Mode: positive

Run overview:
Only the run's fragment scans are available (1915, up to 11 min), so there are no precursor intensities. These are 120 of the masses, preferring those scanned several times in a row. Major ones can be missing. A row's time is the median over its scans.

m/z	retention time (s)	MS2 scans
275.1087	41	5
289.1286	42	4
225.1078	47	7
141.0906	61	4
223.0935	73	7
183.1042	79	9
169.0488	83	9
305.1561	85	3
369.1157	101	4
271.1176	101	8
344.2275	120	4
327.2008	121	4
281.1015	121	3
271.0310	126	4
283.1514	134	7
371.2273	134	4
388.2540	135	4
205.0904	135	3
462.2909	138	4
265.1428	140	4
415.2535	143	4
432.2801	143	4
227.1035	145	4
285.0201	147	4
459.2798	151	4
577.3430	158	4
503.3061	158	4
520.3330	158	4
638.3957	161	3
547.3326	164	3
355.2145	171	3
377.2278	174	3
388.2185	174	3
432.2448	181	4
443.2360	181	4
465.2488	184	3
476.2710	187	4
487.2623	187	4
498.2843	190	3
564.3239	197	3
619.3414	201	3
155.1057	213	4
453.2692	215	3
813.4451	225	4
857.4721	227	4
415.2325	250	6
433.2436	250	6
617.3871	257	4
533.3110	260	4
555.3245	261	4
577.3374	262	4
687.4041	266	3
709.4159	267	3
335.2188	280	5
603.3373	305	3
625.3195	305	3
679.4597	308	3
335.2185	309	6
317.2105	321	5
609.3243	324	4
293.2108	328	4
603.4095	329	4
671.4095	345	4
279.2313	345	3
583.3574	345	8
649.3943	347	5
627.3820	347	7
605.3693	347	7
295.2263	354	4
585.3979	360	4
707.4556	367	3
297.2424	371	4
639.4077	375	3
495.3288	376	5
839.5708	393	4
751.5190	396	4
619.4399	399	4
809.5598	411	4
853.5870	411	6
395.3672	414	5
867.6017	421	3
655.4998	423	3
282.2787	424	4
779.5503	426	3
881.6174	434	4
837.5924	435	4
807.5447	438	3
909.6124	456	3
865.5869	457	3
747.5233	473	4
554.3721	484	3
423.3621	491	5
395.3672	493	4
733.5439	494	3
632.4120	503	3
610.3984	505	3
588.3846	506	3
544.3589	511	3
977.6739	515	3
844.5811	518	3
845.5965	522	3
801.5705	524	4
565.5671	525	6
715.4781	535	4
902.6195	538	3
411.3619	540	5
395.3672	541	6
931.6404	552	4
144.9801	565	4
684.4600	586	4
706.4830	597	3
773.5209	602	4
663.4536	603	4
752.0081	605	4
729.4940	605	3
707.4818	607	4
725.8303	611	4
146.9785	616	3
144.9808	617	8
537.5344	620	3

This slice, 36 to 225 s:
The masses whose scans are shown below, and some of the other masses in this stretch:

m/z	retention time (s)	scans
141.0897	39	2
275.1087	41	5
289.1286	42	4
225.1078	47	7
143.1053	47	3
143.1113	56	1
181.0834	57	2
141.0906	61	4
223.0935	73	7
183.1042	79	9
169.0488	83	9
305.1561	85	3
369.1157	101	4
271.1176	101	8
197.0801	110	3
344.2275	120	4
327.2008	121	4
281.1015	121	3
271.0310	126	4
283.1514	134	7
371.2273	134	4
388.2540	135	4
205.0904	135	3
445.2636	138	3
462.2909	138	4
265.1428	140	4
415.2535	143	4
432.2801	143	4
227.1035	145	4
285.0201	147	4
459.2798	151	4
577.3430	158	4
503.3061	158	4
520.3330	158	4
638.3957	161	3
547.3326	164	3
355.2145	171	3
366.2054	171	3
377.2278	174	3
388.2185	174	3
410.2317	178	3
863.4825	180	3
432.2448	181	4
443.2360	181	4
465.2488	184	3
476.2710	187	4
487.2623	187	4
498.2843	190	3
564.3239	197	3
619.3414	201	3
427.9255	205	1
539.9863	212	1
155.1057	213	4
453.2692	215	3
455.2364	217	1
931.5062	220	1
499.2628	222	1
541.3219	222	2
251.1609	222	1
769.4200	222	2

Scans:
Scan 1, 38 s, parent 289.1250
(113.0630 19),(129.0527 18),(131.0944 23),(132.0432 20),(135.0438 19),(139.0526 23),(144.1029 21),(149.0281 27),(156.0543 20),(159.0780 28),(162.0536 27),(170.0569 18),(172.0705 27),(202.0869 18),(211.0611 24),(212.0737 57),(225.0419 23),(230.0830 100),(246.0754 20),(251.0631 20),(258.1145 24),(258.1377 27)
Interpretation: By mass alone: 172.0705 C6H10N3O3+.

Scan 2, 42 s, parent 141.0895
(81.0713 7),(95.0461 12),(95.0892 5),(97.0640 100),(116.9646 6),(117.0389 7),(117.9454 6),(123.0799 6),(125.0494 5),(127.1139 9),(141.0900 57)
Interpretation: Neutral losses: C2H6O to 95.0461. By mass alone: 123.0799 C8H11O+.

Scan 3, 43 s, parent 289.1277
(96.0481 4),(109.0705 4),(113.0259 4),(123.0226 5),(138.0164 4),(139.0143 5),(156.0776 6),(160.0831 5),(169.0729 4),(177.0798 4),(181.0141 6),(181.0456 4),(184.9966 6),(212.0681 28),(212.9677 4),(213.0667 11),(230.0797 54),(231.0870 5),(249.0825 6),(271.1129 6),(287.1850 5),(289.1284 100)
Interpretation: No confident match or formula.

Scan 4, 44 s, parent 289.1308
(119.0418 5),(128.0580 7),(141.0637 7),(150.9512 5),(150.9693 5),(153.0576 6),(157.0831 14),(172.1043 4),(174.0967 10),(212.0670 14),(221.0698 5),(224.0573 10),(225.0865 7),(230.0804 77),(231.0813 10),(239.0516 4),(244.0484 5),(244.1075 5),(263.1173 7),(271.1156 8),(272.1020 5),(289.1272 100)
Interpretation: Best ion formula, uncertain: C14H17N4O3+. A better scan would help confirm this.
Peak formulas, by exact mass: 224.0573: C13H8N2O2+•; 230.0804: C13H12NO3+ (CH5N3 lost); 244.1075: C13H14N3O2+ (CH3NO lost); 272.1020: C14H14N3O3+ (NH3 lost); 289.1272: precursor

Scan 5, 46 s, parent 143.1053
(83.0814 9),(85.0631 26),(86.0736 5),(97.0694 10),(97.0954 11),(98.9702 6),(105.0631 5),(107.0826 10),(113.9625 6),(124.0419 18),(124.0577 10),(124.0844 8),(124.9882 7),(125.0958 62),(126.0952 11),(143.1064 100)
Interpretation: Neutral losses: 2 H2O to 107.0826. By mass alone: 125.0958 C8H13O+.

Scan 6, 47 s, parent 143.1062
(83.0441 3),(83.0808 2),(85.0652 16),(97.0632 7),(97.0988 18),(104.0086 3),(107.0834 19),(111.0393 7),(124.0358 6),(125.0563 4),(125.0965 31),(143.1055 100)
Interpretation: Best ion formula, uncertain: C8H15O2+. A better scan would help confirm this.

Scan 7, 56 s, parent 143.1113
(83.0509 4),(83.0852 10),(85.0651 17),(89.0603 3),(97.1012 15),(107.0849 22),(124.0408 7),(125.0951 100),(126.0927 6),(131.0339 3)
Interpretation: No confident match or formula.

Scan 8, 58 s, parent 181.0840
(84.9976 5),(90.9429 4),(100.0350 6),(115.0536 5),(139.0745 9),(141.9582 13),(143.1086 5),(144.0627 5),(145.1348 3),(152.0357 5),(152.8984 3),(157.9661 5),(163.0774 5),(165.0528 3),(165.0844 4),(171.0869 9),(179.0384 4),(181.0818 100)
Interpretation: Best ion formula, uncertain: C8H14NaO3+. A better scan would help confirm this.

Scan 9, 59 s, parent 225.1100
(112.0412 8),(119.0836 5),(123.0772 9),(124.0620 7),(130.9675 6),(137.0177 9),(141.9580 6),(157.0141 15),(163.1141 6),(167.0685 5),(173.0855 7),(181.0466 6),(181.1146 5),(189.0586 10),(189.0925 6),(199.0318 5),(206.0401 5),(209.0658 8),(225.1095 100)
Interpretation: Best ion formula, uncertain: C10H18NaO4+. A better scan would help confirm this.

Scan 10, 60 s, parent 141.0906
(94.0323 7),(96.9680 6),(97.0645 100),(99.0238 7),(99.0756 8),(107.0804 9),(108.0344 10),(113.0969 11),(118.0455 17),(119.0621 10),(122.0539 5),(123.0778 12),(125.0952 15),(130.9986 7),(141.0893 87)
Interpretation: Ion formula C8H13O2+; adduct and structure open. A better scan would help confirm this.
Peak formulas, by exact mass: 97.0645: C6H9O+ (C2H4O lost); 141.0893: precursor

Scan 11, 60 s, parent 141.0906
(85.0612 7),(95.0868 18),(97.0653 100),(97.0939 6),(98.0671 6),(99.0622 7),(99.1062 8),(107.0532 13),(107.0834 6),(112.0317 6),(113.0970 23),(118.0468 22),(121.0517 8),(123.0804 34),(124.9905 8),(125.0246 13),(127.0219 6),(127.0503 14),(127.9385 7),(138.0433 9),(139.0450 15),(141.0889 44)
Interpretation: Ion formula C8H13O2+; adduct and structure open. A better scan would help confirm this.

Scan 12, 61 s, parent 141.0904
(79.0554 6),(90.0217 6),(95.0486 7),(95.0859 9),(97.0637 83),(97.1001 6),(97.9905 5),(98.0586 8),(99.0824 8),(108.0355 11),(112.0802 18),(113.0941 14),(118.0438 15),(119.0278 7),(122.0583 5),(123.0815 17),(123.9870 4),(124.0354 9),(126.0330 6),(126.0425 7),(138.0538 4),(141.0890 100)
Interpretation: Ion formula C8H13O2+; adduct and structure open. A better scan would help confirm this.
Peak formulas, by exact mass: 95.0486: C6H7O+ (C2H6O lost); 95.0859: C7H11+ (CH2O2 lost); 97.0637: C6H9O+ (C2H4O lost); 97.1001: C7H13+ (CO2 lost); 141.0890: precursor

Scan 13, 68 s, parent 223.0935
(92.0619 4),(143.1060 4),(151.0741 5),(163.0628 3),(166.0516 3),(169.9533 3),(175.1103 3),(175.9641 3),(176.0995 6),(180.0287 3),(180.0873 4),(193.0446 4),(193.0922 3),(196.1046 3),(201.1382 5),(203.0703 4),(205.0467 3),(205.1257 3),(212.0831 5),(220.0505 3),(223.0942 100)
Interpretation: Best ion formula, uncertain: C10H16NaO4+. A better scan would help confirm this.

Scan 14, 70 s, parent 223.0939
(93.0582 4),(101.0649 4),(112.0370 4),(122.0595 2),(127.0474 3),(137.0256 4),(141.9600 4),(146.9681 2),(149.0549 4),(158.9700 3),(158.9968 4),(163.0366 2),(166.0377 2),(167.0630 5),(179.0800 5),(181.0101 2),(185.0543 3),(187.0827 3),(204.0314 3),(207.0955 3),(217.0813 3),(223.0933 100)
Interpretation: Best ion formula, uncertain: C10H16NaO4+. A better scan would help confirm this.

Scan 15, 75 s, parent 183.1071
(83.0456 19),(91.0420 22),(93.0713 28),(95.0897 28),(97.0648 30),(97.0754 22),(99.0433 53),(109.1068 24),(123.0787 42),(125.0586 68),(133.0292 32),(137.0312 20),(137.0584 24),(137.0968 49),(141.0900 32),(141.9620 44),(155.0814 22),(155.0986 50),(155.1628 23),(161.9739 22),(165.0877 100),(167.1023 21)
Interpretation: Neutral losses: C2H2O3 to 109.1068.

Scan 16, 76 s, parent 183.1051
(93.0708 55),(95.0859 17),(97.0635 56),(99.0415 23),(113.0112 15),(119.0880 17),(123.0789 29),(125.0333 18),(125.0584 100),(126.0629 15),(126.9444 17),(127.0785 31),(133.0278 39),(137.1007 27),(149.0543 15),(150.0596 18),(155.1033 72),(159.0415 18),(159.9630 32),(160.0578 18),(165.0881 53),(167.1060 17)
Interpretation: Neutral losses: CH2O2 + H2O to 119.0880.

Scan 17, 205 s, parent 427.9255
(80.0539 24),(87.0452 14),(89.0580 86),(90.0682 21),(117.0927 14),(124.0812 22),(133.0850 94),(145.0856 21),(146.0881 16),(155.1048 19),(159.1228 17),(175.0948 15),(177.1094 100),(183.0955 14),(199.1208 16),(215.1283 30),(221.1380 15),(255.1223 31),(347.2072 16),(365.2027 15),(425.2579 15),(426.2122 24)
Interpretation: By mass alone: 159.1228 C6H15N4O+, 145.0856 C7H13O3+.

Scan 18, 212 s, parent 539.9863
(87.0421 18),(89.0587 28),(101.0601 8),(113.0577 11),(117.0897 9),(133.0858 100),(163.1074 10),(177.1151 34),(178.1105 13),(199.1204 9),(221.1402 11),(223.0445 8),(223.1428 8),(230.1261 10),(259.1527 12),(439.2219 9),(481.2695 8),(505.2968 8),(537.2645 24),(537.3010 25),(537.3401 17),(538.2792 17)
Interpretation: By mass alone: 133.0858 C6H13O3+, 89.0587 C4H9O2+. Often a marker: 133.0858 (polyethylene glycol unit), 89.0587 (polyethylene glycol unit); isomers are possible.

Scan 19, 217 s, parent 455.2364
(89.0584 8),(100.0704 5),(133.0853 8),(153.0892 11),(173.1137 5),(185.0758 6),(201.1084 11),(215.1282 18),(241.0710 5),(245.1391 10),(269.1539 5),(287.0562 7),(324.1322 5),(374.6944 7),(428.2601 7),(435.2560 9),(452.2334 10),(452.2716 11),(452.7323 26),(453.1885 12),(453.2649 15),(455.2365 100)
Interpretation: By mass alone: 133.0853 C6H13O3+. Often a marker: 133.0853 (polyethylene glycol unit); isomers are possible.

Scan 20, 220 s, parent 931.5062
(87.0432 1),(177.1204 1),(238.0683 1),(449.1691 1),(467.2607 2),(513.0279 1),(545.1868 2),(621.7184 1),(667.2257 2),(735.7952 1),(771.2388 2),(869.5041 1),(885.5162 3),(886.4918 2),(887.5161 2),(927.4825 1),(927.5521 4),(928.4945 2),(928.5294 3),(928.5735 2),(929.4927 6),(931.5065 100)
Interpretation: By mass alone: 87.0432 C4H7O2+.

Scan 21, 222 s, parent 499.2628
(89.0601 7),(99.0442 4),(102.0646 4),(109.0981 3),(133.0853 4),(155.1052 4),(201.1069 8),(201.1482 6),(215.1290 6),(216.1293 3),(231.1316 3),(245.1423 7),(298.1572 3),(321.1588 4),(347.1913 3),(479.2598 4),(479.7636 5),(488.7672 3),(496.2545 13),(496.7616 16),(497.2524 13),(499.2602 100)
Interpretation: By mass alone: 133.0853 C6H13O3+, 99.0442 C5H7O2+. Often a marker: 133.0853 (polyethylene glycol unit); isomers are possible.

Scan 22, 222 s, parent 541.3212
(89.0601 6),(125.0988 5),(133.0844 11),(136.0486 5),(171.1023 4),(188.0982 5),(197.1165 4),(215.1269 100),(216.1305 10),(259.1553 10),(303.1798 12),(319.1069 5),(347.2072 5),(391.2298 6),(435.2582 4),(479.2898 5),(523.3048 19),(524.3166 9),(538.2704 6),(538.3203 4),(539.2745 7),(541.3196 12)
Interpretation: Best ion formula, uncertain: C25H49O12+. A better scan would help confirm this.
Peak formulas, by exact mass: 89.0601: C4H9O2+; 133.0844: C6H13O3+; 215.1269: C11H19O4+; 303.1798: C15H27O6+; 391.2298: C19H35O8+; 541.3196: precursor
Possible structures for C25H48O12 [M+H]+ (probability): O=C(O)CCCCCCCC(=O)OCCOCCOCCOCCOCCOCCOCCOCCO (in silico) 0.11; not listed 0.89

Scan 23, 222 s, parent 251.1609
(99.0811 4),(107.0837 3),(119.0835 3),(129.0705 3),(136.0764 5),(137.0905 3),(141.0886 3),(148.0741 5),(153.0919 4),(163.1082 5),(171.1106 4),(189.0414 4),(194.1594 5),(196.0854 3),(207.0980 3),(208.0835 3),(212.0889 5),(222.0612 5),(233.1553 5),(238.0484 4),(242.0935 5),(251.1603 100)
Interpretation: Best ion formula, uncertain: C13H24NaO3+. A better scan would help confirm this.

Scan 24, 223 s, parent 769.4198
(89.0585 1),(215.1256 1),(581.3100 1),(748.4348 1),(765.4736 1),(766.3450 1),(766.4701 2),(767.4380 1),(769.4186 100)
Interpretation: Best ion formula, uncertain: C34H66NaO17+. Another ion of the same compound would help confirm this.

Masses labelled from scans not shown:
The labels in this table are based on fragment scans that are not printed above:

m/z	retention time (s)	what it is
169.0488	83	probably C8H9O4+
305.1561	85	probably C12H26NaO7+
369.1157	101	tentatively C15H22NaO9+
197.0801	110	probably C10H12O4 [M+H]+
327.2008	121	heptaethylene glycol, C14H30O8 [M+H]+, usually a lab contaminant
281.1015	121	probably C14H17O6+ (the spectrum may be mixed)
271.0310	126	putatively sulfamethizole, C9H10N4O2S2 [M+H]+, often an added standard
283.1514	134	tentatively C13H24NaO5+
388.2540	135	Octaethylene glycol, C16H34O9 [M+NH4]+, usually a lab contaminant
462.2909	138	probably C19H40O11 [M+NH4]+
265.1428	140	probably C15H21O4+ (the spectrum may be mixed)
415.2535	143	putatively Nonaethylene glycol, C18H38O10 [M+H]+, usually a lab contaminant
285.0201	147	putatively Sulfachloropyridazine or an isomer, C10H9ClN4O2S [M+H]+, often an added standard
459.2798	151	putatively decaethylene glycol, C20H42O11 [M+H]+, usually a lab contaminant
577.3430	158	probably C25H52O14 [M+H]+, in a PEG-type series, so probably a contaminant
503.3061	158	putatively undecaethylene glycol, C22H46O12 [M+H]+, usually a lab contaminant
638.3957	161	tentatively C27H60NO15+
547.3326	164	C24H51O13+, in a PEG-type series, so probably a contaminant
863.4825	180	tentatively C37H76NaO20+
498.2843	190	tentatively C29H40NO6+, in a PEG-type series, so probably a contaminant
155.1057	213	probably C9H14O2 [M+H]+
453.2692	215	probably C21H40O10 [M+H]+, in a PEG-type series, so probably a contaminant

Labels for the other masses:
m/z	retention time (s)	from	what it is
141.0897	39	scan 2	unknown
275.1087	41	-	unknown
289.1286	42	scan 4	tentatively C14H17N4O3+
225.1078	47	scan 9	tentatively C10H18NaO4+
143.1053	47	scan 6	tentatively C8H15O2+
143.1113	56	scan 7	unknown
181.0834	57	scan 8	tentatively C8H14NaO3+
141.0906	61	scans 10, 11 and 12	probably C8H13O2+
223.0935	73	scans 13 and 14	tentatively C10H16NaO4+
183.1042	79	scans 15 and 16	unknown
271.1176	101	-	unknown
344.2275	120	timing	probably [M+NH4]+ of the molecule that gives 327.2008 (heptaethylene glycol), usually a lab contaminant
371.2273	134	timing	probably [M+H]+ of the molecule that gives 388.2540 (Octaethylene glycol), usually a lab contaminant
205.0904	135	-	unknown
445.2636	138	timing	probably [M+H]+ of the molecule that gives 462.2909 (C19H40O11)
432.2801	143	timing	probably [M+NH4]+ of the molecule that gives 415.2535 (putatively Nonaethylene glycol), usually a lab contaminant
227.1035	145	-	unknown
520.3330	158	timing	probably [M+NH4]+ of the molecule that gives 503.3061 (putatively undecaethylene glycol), usually a lab contaminant
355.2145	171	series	probably an ethoxylated polymer, one of a series 44.026 Da apart in neutral mass
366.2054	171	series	probably an ethoxylated polymer, one of a series 44.026 Da apart in neutral mass
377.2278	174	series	probably an ethoxylated polymer, one of a series 44.026 Da apart in neutral mass
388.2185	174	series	probably an ethoxylated polymer, one of a series 44.026 Da apart in neutral mass
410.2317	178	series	probably an ethoxylated polymer, one of a series 44.026 Da apart in neutral mass
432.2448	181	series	probably an ethoxylated polymer, one of a series 44.026 Da apart in neutral mass
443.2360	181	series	probably an ethoxylated polymer, one of a series 44.026 Da apart in neutral mass
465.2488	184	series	probably an ethoxylated polymer, one of a series 44.026 Da apart in neutral mass
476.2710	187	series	probably an ethoxylated polymer, one of a series 44.026 Da apart in neutral mass
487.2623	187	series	probably an ethoxylated polymer, one of a series 44.026 Da apart in neutral mass
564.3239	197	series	probably an ethoxylated polymer, one of a series 44.026 Da apart in neutral mass
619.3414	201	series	probably an ethoxylated polymer, one of a series 44.026 Da apart in neutral mass
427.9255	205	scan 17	unknown
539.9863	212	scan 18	unknown
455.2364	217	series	probably an ethoxylated polymer, one of a series 44.026 Da apart in neutral mass
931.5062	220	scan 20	unknown
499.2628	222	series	probably an ethoxylated polymer, one of a series 44.026 Da apart in neutral mass
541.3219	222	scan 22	tentatively C25H49O12+, in a PEG-type series, so probably a contaminant
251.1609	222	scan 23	tentatively C13H24NaO3+
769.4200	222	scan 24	tentatively C34H66NaO17+, in a PEG-type series, so probably a contaminant

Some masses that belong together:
- At 121 s, 2 masses probably come from one molecule, heptaethylene glycol (C14H30O8), usually a lab contaminant: 327.2008 [M+H]+ and 344.2275 [M+NH4]+.
- At 135 s, 2 masses probably come from one molecule, Octaethylene glycol (C16H34O9), usually a lab contaminant: 388.2540 [M+NH4]+ and 371.2273 [M+H]+.
- At 138 s, 2 masses probably come from one molecule, C19H40O11: 462.2909 [M+NH4]+ and 445.2636 [M+H]+.
- At 143 s, 2 masses probably come from one molecule, putatively Nonaethylene glycol (C18H38O10), usually a lab contaminant: 415.2535 [M+H]+ and 432.2801 [M+NH4]+.
- At 158 s, 2 masses probably come from one molecule, putatively undecaethylene glycol (C22H46O12), usually a lab contaminant: 503.3061 [M+H]+ and 520.3330 [M+NH4]+.